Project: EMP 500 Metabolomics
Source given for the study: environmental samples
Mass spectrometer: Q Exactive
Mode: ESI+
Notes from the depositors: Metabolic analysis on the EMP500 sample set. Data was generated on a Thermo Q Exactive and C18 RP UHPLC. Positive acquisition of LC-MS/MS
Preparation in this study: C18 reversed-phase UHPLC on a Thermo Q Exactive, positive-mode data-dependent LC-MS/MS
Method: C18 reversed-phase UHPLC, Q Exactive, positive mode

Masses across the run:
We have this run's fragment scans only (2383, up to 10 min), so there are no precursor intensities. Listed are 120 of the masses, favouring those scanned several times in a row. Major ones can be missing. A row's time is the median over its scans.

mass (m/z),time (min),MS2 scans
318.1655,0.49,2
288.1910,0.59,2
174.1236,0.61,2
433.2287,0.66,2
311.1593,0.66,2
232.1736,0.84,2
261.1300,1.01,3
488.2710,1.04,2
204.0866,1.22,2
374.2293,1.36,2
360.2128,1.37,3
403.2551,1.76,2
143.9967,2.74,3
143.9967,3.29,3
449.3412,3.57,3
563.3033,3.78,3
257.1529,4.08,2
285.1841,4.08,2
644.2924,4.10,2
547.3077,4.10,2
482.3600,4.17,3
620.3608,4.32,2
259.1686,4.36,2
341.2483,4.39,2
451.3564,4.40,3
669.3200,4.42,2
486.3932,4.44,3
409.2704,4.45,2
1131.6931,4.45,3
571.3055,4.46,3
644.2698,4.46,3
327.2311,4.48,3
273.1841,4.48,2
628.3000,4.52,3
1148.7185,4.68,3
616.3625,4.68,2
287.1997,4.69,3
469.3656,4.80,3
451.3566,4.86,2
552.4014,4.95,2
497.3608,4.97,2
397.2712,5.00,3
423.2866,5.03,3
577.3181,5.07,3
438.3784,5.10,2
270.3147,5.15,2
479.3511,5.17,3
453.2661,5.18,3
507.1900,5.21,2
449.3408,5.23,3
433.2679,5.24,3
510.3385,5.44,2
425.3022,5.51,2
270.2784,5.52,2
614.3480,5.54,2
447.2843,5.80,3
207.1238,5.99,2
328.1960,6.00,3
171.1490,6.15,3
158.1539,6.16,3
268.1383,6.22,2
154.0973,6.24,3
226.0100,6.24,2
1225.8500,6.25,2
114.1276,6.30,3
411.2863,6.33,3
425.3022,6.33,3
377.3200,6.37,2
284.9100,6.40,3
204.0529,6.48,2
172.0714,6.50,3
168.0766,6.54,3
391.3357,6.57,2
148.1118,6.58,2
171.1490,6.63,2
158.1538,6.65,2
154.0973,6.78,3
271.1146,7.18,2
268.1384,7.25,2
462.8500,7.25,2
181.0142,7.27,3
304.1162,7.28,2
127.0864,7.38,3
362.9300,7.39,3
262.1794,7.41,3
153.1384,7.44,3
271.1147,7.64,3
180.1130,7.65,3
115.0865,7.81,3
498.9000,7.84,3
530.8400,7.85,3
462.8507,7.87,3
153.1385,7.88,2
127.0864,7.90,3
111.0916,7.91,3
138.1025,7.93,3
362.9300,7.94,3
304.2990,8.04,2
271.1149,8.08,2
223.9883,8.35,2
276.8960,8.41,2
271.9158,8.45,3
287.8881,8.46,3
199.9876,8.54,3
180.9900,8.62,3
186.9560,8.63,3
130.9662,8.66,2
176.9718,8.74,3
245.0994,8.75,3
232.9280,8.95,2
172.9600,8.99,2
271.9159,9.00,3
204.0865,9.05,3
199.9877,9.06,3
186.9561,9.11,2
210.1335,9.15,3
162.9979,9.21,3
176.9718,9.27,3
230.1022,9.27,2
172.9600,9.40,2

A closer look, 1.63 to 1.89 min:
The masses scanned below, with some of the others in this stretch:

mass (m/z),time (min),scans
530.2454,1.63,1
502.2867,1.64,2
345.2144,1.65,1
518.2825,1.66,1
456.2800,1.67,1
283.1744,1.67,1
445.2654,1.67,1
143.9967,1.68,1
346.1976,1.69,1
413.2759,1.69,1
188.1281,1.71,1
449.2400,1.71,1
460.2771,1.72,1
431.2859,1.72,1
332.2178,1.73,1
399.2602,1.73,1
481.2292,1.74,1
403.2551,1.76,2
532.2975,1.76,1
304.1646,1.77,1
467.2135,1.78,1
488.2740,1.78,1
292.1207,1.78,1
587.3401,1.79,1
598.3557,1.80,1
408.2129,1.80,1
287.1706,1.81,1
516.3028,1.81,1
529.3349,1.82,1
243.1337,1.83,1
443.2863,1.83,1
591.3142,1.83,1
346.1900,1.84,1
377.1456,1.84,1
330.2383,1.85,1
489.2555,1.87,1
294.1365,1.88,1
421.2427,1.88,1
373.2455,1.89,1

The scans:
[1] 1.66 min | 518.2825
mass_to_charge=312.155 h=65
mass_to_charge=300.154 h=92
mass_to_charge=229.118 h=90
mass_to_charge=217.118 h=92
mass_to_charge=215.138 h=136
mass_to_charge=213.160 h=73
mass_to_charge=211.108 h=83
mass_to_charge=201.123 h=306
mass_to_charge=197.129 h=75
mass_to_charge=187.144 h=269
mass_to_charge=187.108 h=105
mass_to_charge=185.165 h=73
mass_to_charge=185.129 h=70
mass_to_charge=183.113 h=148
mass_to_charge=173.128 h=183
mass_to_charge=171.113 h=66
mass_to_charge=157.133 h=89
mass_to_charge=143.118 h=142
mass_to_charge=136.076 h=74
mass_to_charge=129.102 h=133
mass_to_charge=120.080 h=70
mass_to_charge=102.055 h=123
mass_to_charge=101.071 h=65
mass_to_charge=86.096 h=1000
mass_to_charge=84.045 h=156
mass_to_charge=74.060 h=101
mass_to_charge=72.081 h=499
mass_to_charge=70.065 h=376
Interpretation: Tentative composition C22H40N5O9+. This scan alone may not settle the call.
Fragment ions: 312.155 = C14H22N3O5+; 300.154 = C13H22N3O5+; 229.118 = C10H17N2O4+; 217.118 = C9H17N2O4+; 215.138 = C10H19N2O3+; 213.160 = C11H21N2O2+; 211.108 = C10H15N2O3+; 201.123 = C9H17N2O3+; 197.129 = C10H17N2O2+; 187.144 = C9H19N2O2+; 187.108 = C8H15N2O3+; 185.165 = C10H21N2O+; 185.129 = C9H17N2O2+; 183.113 = C9H15N2O2+; 173.128 = C8H17N2O2+; 171.113 = C8H15N2O2+; 157.133 = C8H17N2O+; 143.118 = C7H15N2O+; 136.076 = C8H10NO+; 129.102 = C6H13N2O+; 120.080 = C8H10N+; 102.055 = C4H8NO2+; 101.071 = C4H9N2O+; 86.096 = C5H12N+; 84.045 = C4H6NO+; 74.060 = C3H8NO+; 72.081 = C4H10N+; 70.065 = C4H8N+

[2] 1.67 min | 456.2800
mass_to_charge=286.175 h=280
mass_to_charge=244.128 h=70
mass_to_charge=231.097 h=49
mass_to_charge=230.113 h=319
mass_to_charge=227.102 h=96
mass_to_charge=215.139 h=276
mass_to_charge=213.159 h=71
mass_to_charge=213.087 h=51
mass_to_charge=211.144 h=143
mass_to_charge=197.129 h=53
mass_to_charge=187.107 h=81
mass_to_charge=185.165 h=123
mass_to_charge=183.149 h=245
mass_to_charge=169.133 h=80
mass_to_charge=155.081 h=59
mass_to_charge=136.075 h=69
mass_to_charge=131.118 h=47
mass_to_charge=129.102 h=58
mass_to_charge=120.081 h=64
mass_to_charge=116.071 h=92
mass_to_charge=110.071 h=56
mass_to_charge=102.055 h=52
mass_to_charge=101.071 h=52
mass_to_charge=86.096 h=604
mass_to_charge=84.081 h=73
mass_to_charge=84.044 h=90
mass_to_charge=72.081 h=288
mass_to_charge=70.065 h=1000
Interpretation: Likely formula C21H37N5O6 ([M+H]+, ion C21H38N5O6+). Likely class: Polypeptides. This scan alone may not settle the call.
Fragment ions: 286.175 = C13H24N3O4+ (C8H14N2O2 lost); 244.128 = C10H18N3O4+; 231.097 = C9H15N2O5+; 230.113 = C9H16N3O4+; 227.102 = C10H15N2O4+; 215.139 = C10H19N2O3+; 213.159 = C11H21N2O2+; 213.087 = C9H13N2O4+; 211.144 = C11H19N2O2+; 197.129 = C10H17N2O2+; 187.107 = C8H15N2O3+; 185.165 = C10H21N2O+; 183.149 = C10H19N2O+; 169.133 = C9H17N2O+; 155.081 = C7H11N2O2+; 136.075 = C8H10NO+; 131.118 = C6H15N2O+; 129.102 = C6H13N2O+; 120.081 = C8H10N+; 116.071 = C5H10NO2+; 110.071 = C5H8N3+; 102.055 = C4H8NO2+; 101.071 = C4H9N2O+; 86.096 = C5H12N+; 84.081 = C5H10N+; 84.044 = C4H6NO+; 72.081 = C4H10N+; 70.065 = C4H8N+

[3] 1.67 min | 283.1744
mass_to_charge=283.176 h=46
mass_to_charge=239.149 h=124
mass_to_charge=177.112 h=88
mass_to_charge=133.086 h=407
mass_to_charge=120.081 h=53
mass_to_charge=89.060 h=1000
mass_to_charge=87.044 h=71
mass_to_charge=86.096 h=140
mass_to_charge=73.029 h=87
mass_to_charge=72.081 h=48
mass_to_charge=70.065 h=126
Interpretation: Low-mass fragments fit 89.060 C4H9O2+, 87.044 C4H7O2+, 86.096 C5H12N+, 73.029 C3H5O2+, 70.065 C4H8N+. No confident formula. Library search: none.

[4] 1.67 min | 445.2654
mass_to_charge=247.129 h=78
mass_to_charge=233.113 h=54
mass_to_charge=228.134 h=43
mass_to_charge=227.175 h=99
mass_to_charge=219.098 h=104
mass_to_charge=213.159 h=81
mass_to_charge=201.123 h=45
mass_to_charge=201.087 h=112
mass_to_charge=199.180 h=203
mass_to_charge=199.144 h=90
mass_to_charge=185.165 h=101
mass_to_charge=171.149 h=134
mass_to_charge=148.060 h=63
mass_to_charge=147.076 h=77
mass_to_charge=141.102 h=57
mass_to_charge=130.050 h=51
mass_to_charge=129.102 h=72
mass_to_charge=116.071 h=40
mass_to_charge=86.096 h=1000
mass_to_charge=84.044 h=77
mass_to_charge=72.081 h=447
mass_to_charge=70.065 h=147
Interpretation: Tentatively CCC(C)C(NC(=O)C(N)CC(C)C)C(=O)NC(C)C(=O)NC(CCC(=O)O)C(=O)O or a related isomer (C20H36N4O7, [M+H]+).
Fragment ions: 247.129 = C10H19N2O5+ (C10H18N2O2 lost); 233.113 = C9H17N2O5+; 228.134 = C10H18N3O3+; 227.175 = C12H23N2O2+; 219.098 = C8H15N2O5+; 213.159 = C11H21N2O2+; 201.123 = C9H17N2O3+; 201.087 = C8H13N2O4+; 199.180 = C11H23N2O+; 199.144 = C10H19N2O2+; 185.165 = C10H21N2O+; 171.149 = C9H19N2O+; 148.060 = C5H10NO4+; 147.076 = C5H11N2O3+; 141.102 = C7H13N2O+; 130.050 = C5H8NO3+; 129.102 = C6H13N2O+; 116.071 = C5H10NO2+; 86.096 = C5H12N+; 84.044 = C4H6NO+; 72.081 = C4H10N+; 70.065 = C4H8N+

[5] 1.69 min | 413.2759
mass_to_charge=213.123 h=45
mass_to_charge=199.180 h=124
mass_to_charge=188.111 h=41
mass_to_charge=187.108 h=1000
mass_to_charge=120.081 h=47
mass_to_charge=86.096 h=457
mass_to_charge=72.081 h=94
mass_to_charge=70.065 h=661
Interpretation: Tentatively CCC(C)C(NC(=O)C(N)CC(C)C)C(=O)N1CCCC1C(=O)NC(C)C(=O)O or a related isomer (C20H36N4O5, [M+H]+). Likely class: Polypeptides.
Fragment ions: 213.123 = C10H17N2O3+; 199.180 = C11H23N2O+; 187.108 = C8H15N2O3+; 120.081 = C8H10N+; 86.096 = C5H12N+; 72.081 = C4H10N+; 70.065 = C4H8N+
Chance of each structure for C20H36N4O5 [M+H]+: CCC(C)C(NC(=O)C(N)CC(C)C)C(=O)N1CCCC1C(=O)NC(C)C(=O)O, p=18%; CCC(C)C(N)C(=O)NC(C(=O)N1CCCC1C(=O)NC(C)C(=O)O)C(C)CC (in silico), p=6%; not listed, p=76%

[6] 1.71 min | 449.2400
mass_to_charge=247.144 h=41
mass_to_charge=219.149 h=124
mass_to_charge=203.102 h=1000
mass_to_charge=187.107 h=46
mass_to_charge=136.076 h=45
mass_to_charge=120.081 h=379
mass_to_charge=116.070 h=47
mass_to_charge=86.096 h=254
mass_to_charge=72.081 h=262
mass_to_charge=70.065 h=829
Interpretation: Likely formula C22H32N4O6 ([M+H]+, ion C22H33N4O6+). Likely class: Polypeptides.
Fragment ions: 247.144 = C14H19N2O2+; 219.149 = C13H19N2O+; 203.102 = C8H15N2O4+; 187.107 = C8H15N2O3+; 136.076 = C8H10NO+; 120.081 = C8H10N+; 116.070 = C5H10NO2+; 86.096 = C5H12N+; 72.081 = C4H10N+; 70.065 = C4H8N+
Chance of each structure for C22H32N4O6 [M+H]+: CC(C)C(N)C(=O)NC(Cc1ccccc1)C(=O)N1CCCC1C(=O)NC(CO)C(=O)O (in silico), p=21%; not listed, p=79%

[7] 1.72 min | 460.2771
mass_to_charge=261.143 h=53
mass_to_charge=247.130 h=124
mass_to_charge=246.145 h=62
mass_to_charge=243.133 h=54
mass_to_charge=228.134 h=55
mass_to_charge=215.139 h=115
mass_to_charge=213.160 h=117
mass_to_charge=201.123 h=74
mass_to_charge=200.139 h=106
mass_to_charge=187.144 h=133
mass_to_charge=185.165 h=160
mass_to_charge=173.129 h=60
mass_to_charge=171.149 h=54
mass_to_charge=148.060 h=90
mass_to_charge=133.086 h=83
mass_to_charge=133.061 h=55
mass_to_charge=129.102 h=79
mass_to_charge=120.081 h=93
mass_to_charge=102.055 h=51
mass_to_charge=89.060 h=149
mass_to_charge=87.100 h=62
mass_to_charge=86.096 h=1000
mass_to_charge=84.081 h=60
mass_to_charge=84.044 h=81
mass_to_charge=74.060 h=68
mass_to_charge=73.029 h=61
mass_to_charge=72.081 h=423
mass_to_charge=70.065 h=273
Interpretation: Likely formula C20H37N5O7 ([M+H]+, ion C20H38N5O7+). This scan alone may not settle the call.
Fragment ions: 247.130 = C13H17N3O2+•; 246.145 = C10H20N3O4+; 228.134 = C10H18N3O3+; 215.139 = C10H19N2O3+; 213.160 = C11H21N2O2+; 201.123 = C9H17N2O3+; 200.139 = C9H18N3O2+; 187.144 = C9H19N2O2+; 185.165 = C10H21N2O+; 173.129 = C8H17N2O2+; 171.149 = C9H19N2O+; 148.060 = C5H10NO4+; 133.086 = C6H13O3+; 133.061 = C4H9N2O3+; 129.102 = C6H13N2O+; 120.081 = C8H10N+; 102.055 = C4H8NO2+; 89.060 = C4H9O2+; 86.096 = C5H12N+; 84.081 = C5H10N+; 84.044 = C4H6NO+; 74.060 = C3H8NO+; 73.029 = C3H5O2+; 72.081 = C4H10N+; 70.065 = C4H8N+

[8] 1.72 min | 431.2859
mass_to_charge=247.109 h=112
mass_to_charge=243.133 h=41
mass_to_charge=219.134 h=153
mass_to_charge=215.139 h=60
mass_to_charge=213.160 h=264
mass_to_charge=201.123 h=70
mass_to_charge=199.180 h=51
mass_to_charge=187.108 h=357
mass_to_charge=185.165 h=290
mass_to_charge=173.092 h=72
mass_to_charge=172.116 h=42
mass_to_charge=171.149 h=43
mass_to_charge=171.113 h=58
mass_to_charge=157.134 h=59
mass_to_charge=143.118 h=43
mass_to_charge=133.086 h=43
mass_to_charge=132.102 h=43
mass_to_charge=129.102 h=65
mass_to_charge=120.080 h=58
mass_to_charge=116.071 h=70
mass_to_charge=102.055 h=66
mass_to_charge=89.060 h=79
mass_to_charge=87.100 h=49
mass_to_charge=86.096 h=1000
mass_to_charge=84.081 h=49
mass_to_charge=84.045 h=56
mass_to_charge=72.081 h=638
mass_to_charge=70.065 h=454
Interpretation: Likely formula C20H38N4O6 ([M+H]+, ion C20H39N4O6+). Likely class: Polypeptides.
Fragment ions: 243.133 = C11H19N2O4+ (C9H20N2O2 lost); 219.134 = C9H19N2O4+; 215.139 = C10H19N2O3+; 213.160 = C11H21N2O2+; 201.123 = C9H17N2O3+; 199.180 = C11H23N2O+; 187.108 = C8H15N2O3+; 185.165 = C10H21N2O+; 173.092 = C7H13N2O3+; 171.149 = C9H19N2O+; 171.113 = C8H15N2O2+; 157.134 = C8H17N2O+; 143.118 = C7H15N2O+; 133.086 = C6H13O3+; 132.102 = C6H14NO2+; 129.102 = C6H13N2O+; 120.080 = C8H10N+; 116.071 = C5H10NO2+; 102.055 = C4H8NO2+; 89.060 = C4H9O2+; 86.096 = C5H12N+; 84.081 = C5H10N+; 84.045 = C4H6NO+; 72.081 = C4H10N+; 70.065 = C4H8N+

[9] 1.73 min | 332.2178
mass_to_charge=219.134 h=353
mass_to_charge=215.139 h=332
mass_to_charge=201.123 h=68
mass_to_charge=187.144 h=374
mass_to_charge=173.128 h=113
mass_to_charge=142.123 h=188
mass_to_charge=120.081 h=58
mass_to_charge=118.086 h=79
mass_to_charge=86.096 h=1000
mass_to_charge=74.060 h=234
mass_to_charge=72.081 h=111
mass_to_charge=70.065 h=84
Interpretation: Tentatively Ile-Thr-Val, CCC(C)C(N)C(=O)NC(C(=O)NC(C(=O)O)C(C)C)C(C)O or a related isomer (C15H29N3O5, [M+H]+). Likely class: Polypeptides.
Fragment ions: 219.134 = C9H19N2O4+ (C6H11NO lost); 215.139 = C10H19N2O3+ (C5H11NO2 lost); 201.123 = C9H17N2O3+ (C6H13NO2 lost); 187.144 = C9H19N2O2+ (C6H11NO3 lost); 173.128 = C8H17N2O2+ (C7H13NO3 lost); 142.123 = C8H16NO+ (C7H14N2O4 lost); 120.081 = C8H10N+; 118.086 = C5H12NO2+; 86.096 = C5H12N+; 74.060 = C3H8NO+; 72.081 = C4H10N+; 70.065 = C4H8N+
Chance of each structure for C15H29N3O5 [M+H]+: Ile-Thr-Val, CCC(C)C(N)C(=O)NC(C(=O)NC(C(=O)O)C(C)C)C(C)O, p=41%; Leu-Thr-Val, CC(C)CC(N)C(=O)NC(C(=O)NC(C(=O)O)C(C)C)C(C)O, p=7%; not listed, p=52%

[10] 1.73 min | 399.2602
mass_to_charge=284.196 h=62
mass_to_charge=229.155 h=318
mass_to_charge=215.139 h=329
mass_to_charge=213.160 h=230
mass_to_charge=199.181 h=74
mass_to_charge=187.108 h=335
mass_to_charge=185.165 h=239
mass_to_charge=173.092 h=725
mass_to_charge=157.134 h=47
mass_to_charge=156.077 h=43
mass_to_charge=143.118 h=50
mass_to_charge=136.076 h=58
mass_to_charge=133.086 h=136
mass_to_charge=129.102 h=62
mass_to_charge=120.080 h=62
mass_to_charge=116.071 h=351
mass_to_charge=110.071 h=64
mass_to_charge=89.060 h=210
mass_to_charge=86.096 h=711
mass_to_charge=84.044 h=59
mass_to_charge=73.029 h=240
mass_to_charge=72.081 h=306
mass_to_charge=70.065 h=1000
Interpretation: Likely formula C19H34N4O5 ([M+H]+, ion C19H35N4O5+).
Fragment ions: 284.196 = C14H26N3O3+ (C5H9NO2 lost); 229.155 = C11H21N2O3+ (C8H14N2O2 lost); 215.139 = C10H19N2O3+ (C9H16N2O2 lost); 213.160 = C11H21N2O2+ (C8H14N2O3 lost); 199.181 = C11H23N2O+; 187.108 = C8H15N2O3+; 185.165 = C10H21N2O+; 173.092 = C7H13N2O3+; 157.134 = C8H17N2O+; 156.077 = C6H10N3O2+; 143.118 = C7H15N2O+; 136.076 = C8H10NO+; 129.102 = C6H13N2O+; 120.080 = C8H10N+; 116.071 = C5H10NO2+; 110.071 = C5H8N3+; 86.096 = C5H12N+; 84.044 = C4H6NO+; 73.029 = C3H5O2+; 72.081 = C4H10N+; 70.065 = C4H8N+

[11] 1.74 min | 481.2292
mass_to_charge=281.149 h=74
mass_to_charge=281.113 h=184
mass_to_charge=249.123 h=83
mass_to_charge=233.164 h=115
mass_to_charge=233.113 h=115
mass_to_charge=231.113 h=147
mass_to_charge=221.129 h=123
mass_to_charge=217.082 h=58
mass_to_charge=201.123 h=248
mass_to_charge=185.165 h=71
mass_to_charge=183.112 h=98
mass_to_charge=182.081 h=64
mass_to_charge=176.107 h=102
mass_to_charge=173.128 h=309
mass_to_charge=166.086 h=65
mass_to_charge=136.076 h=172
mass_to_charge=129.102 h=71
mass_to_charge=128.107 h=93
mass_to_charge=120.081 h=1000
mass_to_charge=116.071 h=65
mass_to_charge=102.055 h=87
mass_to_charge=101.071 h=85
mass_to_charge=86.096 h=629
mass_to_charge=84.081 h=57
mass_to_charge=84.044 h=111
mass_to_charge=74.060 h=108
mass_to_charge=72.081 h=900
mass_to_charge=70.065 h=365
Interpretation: Likely formula C22H32N4O8 ([M+H]+, ion C22H33N4O8+). Likely class: Polypeptides.
Fragment ions: 281.149 = C14H21N2O4+; 281.113 = C13H17N2O5+; 249.123 = C13H17N2O3+; 233.164 = C14H21N2O+; 233.113 = C9H17N2O5+; 231.113 = C13H15N2O2+; 221.129 = C12H17N2O2+; 217.082 = C8H13N2O5+; 201.123 = C9H17N2O3+; 185.165 = C10H21N2O+; 183.112 = C9H15N2O2+; 182.081 = C9H12NO3+; 176.107 = C11H14NO+; 173.128 = C8H17N2O2+; 166.086 = C9H12NO2+; 136.076 = C8H10NO+; 129.102 = C6H13N2O+; 128.107 = C7H14NO+; 120.081 = C8H10N+; 116.071 = C5H10NO2+; 102.055 = C4H8NO2+; 101.071 = C4H9N2O+; 86.096 = C5H12N+; 84.081 = C5H10N+; 84.044 = C4H6NO+; 74.060 = C3H8NO+; 72.081 = C4H10N+; 70.065 = C4H8N+

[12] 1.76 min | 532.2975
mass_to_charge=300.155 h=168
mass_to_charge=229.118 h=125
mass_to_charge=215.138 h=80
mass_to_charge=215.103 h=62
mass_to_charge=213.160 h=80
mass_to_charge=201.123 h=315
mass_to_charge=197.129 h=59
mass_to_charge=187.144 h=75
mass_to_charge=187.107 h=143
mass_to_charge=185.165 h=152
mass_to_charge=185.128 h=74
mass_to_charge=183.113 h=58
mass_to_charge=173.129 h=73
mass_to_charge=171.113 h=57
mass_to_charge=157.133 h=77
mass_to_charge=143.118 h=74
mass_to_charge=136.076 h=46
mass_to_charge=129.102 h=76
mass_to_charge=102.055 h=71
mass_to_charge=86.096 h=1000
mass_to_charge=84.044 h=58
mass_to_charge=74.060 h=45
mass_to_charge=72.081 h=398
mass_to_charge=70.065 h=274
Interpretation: Tentative composition C23H42N5O9+.
Fragment ions: 300.155 = C13H22N3O5+; 229.118 = C10H17N2O4+; 215.138 = C10H19N2O3+; 215.103 = C9H15N2O4+; 213.160 = C11H21N2O2+; 201.123 = C9H17N2O3+; 197.129 = C10H17N2O2+; 187.144 = C9H19N2O2+; 187.107 = C8H15N2O3+; 185.165 = C10H21N2O+; 185.128 = C9H17N2O2+; 183.113 = C9H15N2O2+; 173.129 = C8H17N2O2+; 171.113 = C8H15N2O2+; 157.133 = C8H17N2O+; 143.118 = C7H15N2O+; 136.076 = C8H10NO+; 129.102 = C6H13N2O+; 102.055 = C4H8NO2+; 86.096 = C5H12N+; 84.044 = C4H6NO+; 74.060 = C3H8NO+; 72.081 = C4H10N+; 70.065 = C4H8N+

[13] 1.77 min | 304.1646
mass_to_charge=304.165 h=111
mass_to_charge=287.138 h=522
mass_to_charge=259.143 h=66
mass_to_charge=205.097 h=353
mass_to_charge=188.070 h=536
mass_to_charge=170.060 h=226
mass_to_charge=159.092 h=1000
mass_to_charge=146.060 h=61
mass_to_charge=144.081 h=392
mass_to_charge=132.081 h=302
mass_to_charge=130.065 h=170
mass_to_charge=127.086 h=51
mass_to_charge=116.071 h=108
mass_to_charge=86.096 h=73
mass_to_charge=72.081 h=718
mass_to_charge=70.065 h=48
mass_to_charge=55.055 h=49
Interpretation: [M+H]+ of C16H21N3O3. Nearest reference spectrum Val-trp, CC(C)C(N)C(=O)NC(Cc1c[nH]c2ccccc12)C(=O)O; the fit is partial, so an isomer is as likely. Belongs to Organic acids and derivatives / Carboxylic acids and derivatives.
Fragment ions: 304.165 = C16H22N3O3+ precursor; 287.138 = C16H19N2O3+ (NH3 lost); 205.097 = C11H13N2O2+ (C5H9NO lost); 188.070 = C11H10NO2+ (C5H12N2O lost); 170.060 = C11H8NO+ (C5H14N2O2 lost); 159.092 = C10H11N2+ (C6H11NO3 lost); 146.060 = C9H8NO+ (C7H14N2O2 lost); 144.081 = C10H10N+ (C6H12N2O3 lost); 132.081 = C9H10N+ (C7H12N2O3 lost); 130.065 = C9H8N+ (C7H14N2O3 lost); 127.086 = C6H11N2O+ (C10H11NO2 lost); 116.071 = C5H10NO2+ (C11H12N2O lost); 86.096 = C5H12N+; 72.081 = C4H10N+; 70.065 = C4H8N+; 55.055 = C4H7+

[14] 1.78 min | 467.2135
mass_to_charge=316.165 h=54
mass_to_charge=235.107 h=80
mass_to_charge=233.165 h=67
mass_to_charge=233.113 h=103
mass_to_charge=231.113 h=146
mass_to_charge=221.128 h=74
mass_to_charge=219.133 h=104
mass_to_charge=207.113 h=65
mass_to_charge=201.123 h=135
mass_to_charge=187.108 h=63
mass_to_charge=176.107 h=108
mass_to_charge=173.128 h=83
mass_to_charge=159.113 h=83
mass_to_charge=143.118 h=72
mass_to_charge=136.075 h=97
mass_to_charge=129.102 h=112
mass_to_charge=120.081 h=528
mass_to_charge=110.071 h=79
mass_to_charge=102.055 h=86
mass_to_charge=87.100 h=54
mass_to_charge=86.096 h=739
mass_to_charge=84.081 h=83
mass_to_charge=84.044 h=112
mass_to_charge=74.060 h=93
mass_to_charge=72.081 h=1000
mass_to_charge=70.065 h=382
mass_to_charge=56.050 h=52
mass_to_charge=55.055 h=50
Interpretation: Likely formula C21H30N4O8 ([M+H]+, ion C21H31N4O8+). Likely class: Polypeptides.
Fragment ions: 316.165 = C17H22N3O3+ (C4H9NO5 lost); 235.107 = C12H15N2O3+; 233.165 = C14H21N2O+; 233.113 = C9H17N2O5+; 231.113 = C13H15N2O2+; 221.128 = C12H17N2O2+; 219.133 = C9H19N2O4+; 207.113 = C11H15N2O2+; 201.123 = C9H17N2O3+; 187.108 = C8H15N2O3+; 176.107 = C11H14NO+; 173.128 = C8H17N2O2+; 159.113 = C7H15N2O2+; 143.118 = C7H15N2O+; 136.075 = C8H10NO+; 129.102 = C6H13N2O+; 120.081 = C8H10N+; 110.071 = C5H8N3+; 102.055 = C4H8NO2+; 86.096 = C5H12N+; 84.081 = C5H10N+; 84.044 = C4H6NO+; 74.060 = C3H8NO+; 72.081 = C4H10N+; 70.065 = C4H8N+; 56.050 = C3H6N+; 55.055 = C4H7+
Chance of each structure for C21H30N4O8 [M+H]+: CC(C)C(NC(=O)C(CC(=O)O)NC(=O)C(N)Cc1ccccc1)C(=O)NC(CO)C(=O)O (in silico), p=19%; not listed, p=81%

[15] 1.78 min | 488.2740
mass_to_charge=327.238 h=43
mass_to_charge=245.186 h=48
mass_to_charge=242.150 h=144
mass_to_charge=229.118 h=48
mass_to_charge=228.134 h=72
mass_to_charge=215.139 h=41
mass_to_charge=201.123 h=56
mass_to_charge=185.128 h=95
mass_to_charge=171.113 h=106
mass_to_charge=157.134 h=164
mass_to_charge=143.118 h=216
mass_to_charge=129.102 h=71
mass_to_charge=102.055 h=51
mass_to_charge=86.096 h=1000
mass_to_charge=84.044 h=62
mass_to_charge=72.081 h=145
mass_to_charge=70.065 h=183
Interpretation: Likely formula C21H37N5O8 ([M+H]+, ion C21H38N5O8+).
Fragment ions: 327.238 = C16H31N4O3+ (C5H7NO5 lost); 245.186 = C12H25N2O3+; 242.150 = C11H20N3O3+; 229.118 = C10H17N2O4+; 228.134 = C10H18N3O3+; 215.139 = C10H19N2O3+; 201.123 = C9H17N2O3+; 185.128 = C9H17N2O2+; 171.113 = C8H15N2O2+; 157.134 = C8H17N2O+; 143.118 = C7H15N2O+; 129.102 = C6H13N2O+; 102.055 = C4H8NO2+; 86.096 = C5H12N+; 84.044 = C4H6NO+; 72.081 = C4H10N+; 70.065 = C4H8N+

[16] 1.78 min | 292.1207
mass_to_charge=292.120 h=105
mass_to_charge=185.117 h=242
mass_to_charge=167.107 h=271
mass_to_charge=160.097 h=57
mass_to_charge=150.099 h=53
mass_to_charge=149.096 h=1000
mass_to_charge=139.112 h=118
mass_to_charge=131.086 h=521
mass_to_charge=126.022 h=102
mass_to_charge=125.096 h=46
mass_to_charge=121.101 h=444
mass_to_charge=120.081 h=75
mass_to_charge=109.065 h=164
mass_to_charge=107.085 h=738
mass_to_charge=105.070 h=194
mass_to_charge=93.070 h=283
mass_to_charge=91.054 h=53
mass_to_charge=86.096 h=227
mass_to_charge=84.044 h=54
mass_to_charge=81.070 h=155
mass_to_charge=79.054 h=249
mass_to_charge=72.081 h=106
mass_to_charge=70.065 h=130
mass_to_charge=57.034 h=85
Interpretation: Tentatively the lipid FA 10:2;O amide of taurine (C12H21NO5S, [M+H]+).
Fragment ions: 292.120 = C12H22NO5S+ precursor; 185.117 = C10H17O3+ (C2H5NO2S lost); 167.107 = C10H15O2+ (C2H7NO3S lost); 160.097 = C7H14NO3+ (C5H8O2S lost); 149.096 = C10H13O+; 139.112 = C9H15O+ (C3H7NO4S lost); 131.086 = C10H11+; 126.022 = C2H8NO3S+ (C10H14O2 lost); 125.096 = C8H13O+ (C4H9NO4S lost); 121.101 = C9H13+ (C3H9NO5S lost); 120.081 = C8H10N+; 109.065 = C7H9O+ (C5H13NO4S lost); 107.085 = C8H11+ (C4H11NO5S lost); 105.070 = C8H9+; 93.070 = C7H9+ (C5H13NO5S lost); 91.054 = C7H7+; 86.096 = C5H12N+; 84.044 = C4H6NO+; 81.070 = C6H9+; 79.054 = C6H7+; 72.081 = C4H10N+; 70.065 = C4H8N+; 57.034 = C3H5O+

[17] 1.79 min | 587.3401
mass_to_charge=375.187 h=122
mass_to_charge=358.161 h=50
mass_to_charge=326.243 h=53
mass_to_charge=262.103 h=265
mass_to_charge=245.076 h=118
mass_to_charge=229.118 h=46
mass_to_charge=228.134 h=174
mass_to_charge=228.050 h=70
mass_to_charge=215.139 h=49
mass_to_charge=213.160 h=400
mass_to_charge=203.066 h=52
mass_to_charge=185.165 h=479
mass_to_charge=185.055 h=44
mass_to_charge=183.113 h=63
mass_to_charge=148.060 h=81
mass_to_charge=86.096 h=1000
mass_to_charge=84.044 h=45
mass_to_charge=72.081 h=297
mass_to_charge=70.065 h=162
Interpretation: Likely formula C26H46N6O9 ([M+H]+, ion C26H47N6O9+). Likely class: Polypeptides.
Fragment ions: 375.187 = C15H27N4O7+; 358.161 = C15H24N3O7+; 326.243 = C17H32N3O3+; 262.103 = C9H16N3O6+; 245.076 = C9H13N2O6+; 229.118 = C10H17N2O4+; 228.134 = C10H18N3O3+; 228.050 = C9H10NO6+; 215.139 = C10H19N2O3+; 213.160 = C11H21N2O2+; 203.066 = C7H11N2O5+; 185.165 = C10H21N2O+; 185.055 = C7H9N2O4+; 183.113 = C9H15N2O2+; 148.060 = C5H10NO4+; 86.096 = C5H12N+; 84.044 = C4H6NO+; 72.081 = C4H10N+; 70.065 = C4H8N+

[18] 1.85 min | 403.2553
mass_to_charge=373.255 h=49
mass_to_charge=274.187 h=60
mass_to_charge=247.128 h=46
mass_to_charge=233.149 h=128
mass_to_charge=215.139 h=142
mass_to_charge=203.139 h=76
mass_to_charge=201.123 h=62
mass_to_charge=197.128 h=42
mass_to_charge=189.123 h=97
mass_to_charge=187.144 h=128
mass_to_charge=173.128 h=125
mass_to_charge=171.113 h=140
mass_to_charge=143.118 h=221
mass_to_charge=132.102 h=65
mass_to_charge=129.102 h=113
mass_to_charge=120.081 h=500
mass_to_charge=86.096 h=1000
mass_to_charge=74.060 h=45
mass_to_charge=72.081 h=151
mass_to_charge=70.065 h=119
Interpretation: Likely formula C18H34N4O6 ([M+H]+, ion C18H35N4O6+). This scan alone may not settle the call.
Fragment ions: 247.128 = C10H19N2O5+ (C8H16N2O lost); 233.149 = C10H21N2O4+ (C8H14N2O2 lost); 215.139 = C10H19N2O3+ (C8H16N2O3 lost); 203.139 = C9H19N2O3+; 201.123 = C9H17N2O3+; 197.128 = C10H17N2O2+; 189.123 = C8H17N2O3+; 187.144 = C9H19N2O2+; 173.128 = C8H17N2O2+; 171.113 = C8H15N2O2+; 143.118 = C7H15N2O+; 132.102 = C6H14NO2+; 129.102 = C6H13N2O+; 120.081 = C8H10N+; 86.096 = C5H12N+; 74.060 = C3H8NO+; 72.081 = C4H10N+; 70.065 = C4H8N+

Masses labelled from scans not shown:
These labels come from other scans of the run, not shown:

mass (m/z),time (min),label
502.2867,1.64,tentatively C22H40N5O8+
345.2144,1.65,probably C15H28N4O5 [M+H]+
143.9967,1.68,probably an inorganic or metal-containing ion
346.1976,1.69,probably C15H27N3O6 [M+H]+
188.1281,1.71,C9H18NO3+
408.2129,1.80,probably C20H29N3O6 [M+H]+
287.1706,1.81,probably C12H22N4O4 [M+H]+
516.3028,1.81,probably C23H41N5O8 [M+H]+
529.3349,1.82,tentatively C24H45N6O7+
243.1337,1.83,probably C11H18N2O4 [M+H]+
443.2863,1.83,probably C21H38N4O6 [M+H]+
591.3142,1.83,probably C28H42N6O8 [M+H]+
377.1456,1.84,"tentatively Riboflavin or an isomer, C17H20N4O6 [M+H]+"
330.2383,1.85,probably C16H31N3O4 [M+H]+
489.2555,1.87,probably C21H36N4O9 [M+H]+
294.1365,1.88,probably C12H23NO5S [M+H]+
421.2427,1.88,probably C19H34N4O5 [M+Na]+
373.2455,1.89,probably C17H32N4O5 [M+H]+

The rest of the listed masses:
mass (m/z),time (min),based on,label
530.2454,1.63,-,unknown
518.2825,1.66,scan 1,tentatively C22H40N5O9+
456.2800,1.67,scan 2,probably C21H37N5O6 [M+H]+
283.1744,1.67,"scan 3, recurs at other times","unknown (perhaps background, or a peak's tail)"
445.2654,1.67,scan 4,"tentatively CCC(C)C(NC(=O)C(N)CC(C)C)C(=O)NC(C)C(=O)NC(CCC(=O)O)C(=O)O or an isomer, C20H36N4O7 [M+H]+"
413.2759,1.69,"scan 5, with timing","tentatively CCC(C)C(NC(=O)C(N)CC(C)C)C(=O)N1CCCC1C(=O)NC(C)C(=O)O or an isomer, C20H36N4O5 [M+H]+, though it may just be [M+H-H2O]+ of the molecule that gives 431.2859 (C20H38N4O6)"
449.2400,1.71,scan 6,probably C22H32N4O6 [M+H]+
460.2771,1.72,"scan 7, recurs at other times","probably C20H37N5O7 [M+H]+ (perhaps background, or a peak's tail)"
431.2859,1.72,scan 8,probably C20H38N4O6 [M+H]+
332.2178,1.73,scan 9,"tentatively Ile-Thr-Val or an isomer, C15H29N3O5 [M+H]+"
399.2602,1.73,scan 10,probably C19H34N4O5 [M+H]+
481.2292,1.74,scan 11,probably C22H32N4O8 [M+H]+
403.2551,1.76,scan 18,probably C18H34N4O6 [M+H]+
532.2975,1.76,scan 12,tentatively C23H42N5O9+
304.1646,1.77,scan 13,"tentatively Val-trp or an isomer, C16H21N3O3 [M+H]+"
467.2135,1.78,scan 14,probably C21H30N4O8 [M+H]+
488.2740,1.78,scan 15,probably C21H37N5O8 [M+H]+
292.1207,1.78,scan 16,"tentatively FA 10:2;O amide of taurine, C12H21NO5S [M+H]+"
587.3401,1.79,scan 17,probably C26H46N6O9 [M+H]+
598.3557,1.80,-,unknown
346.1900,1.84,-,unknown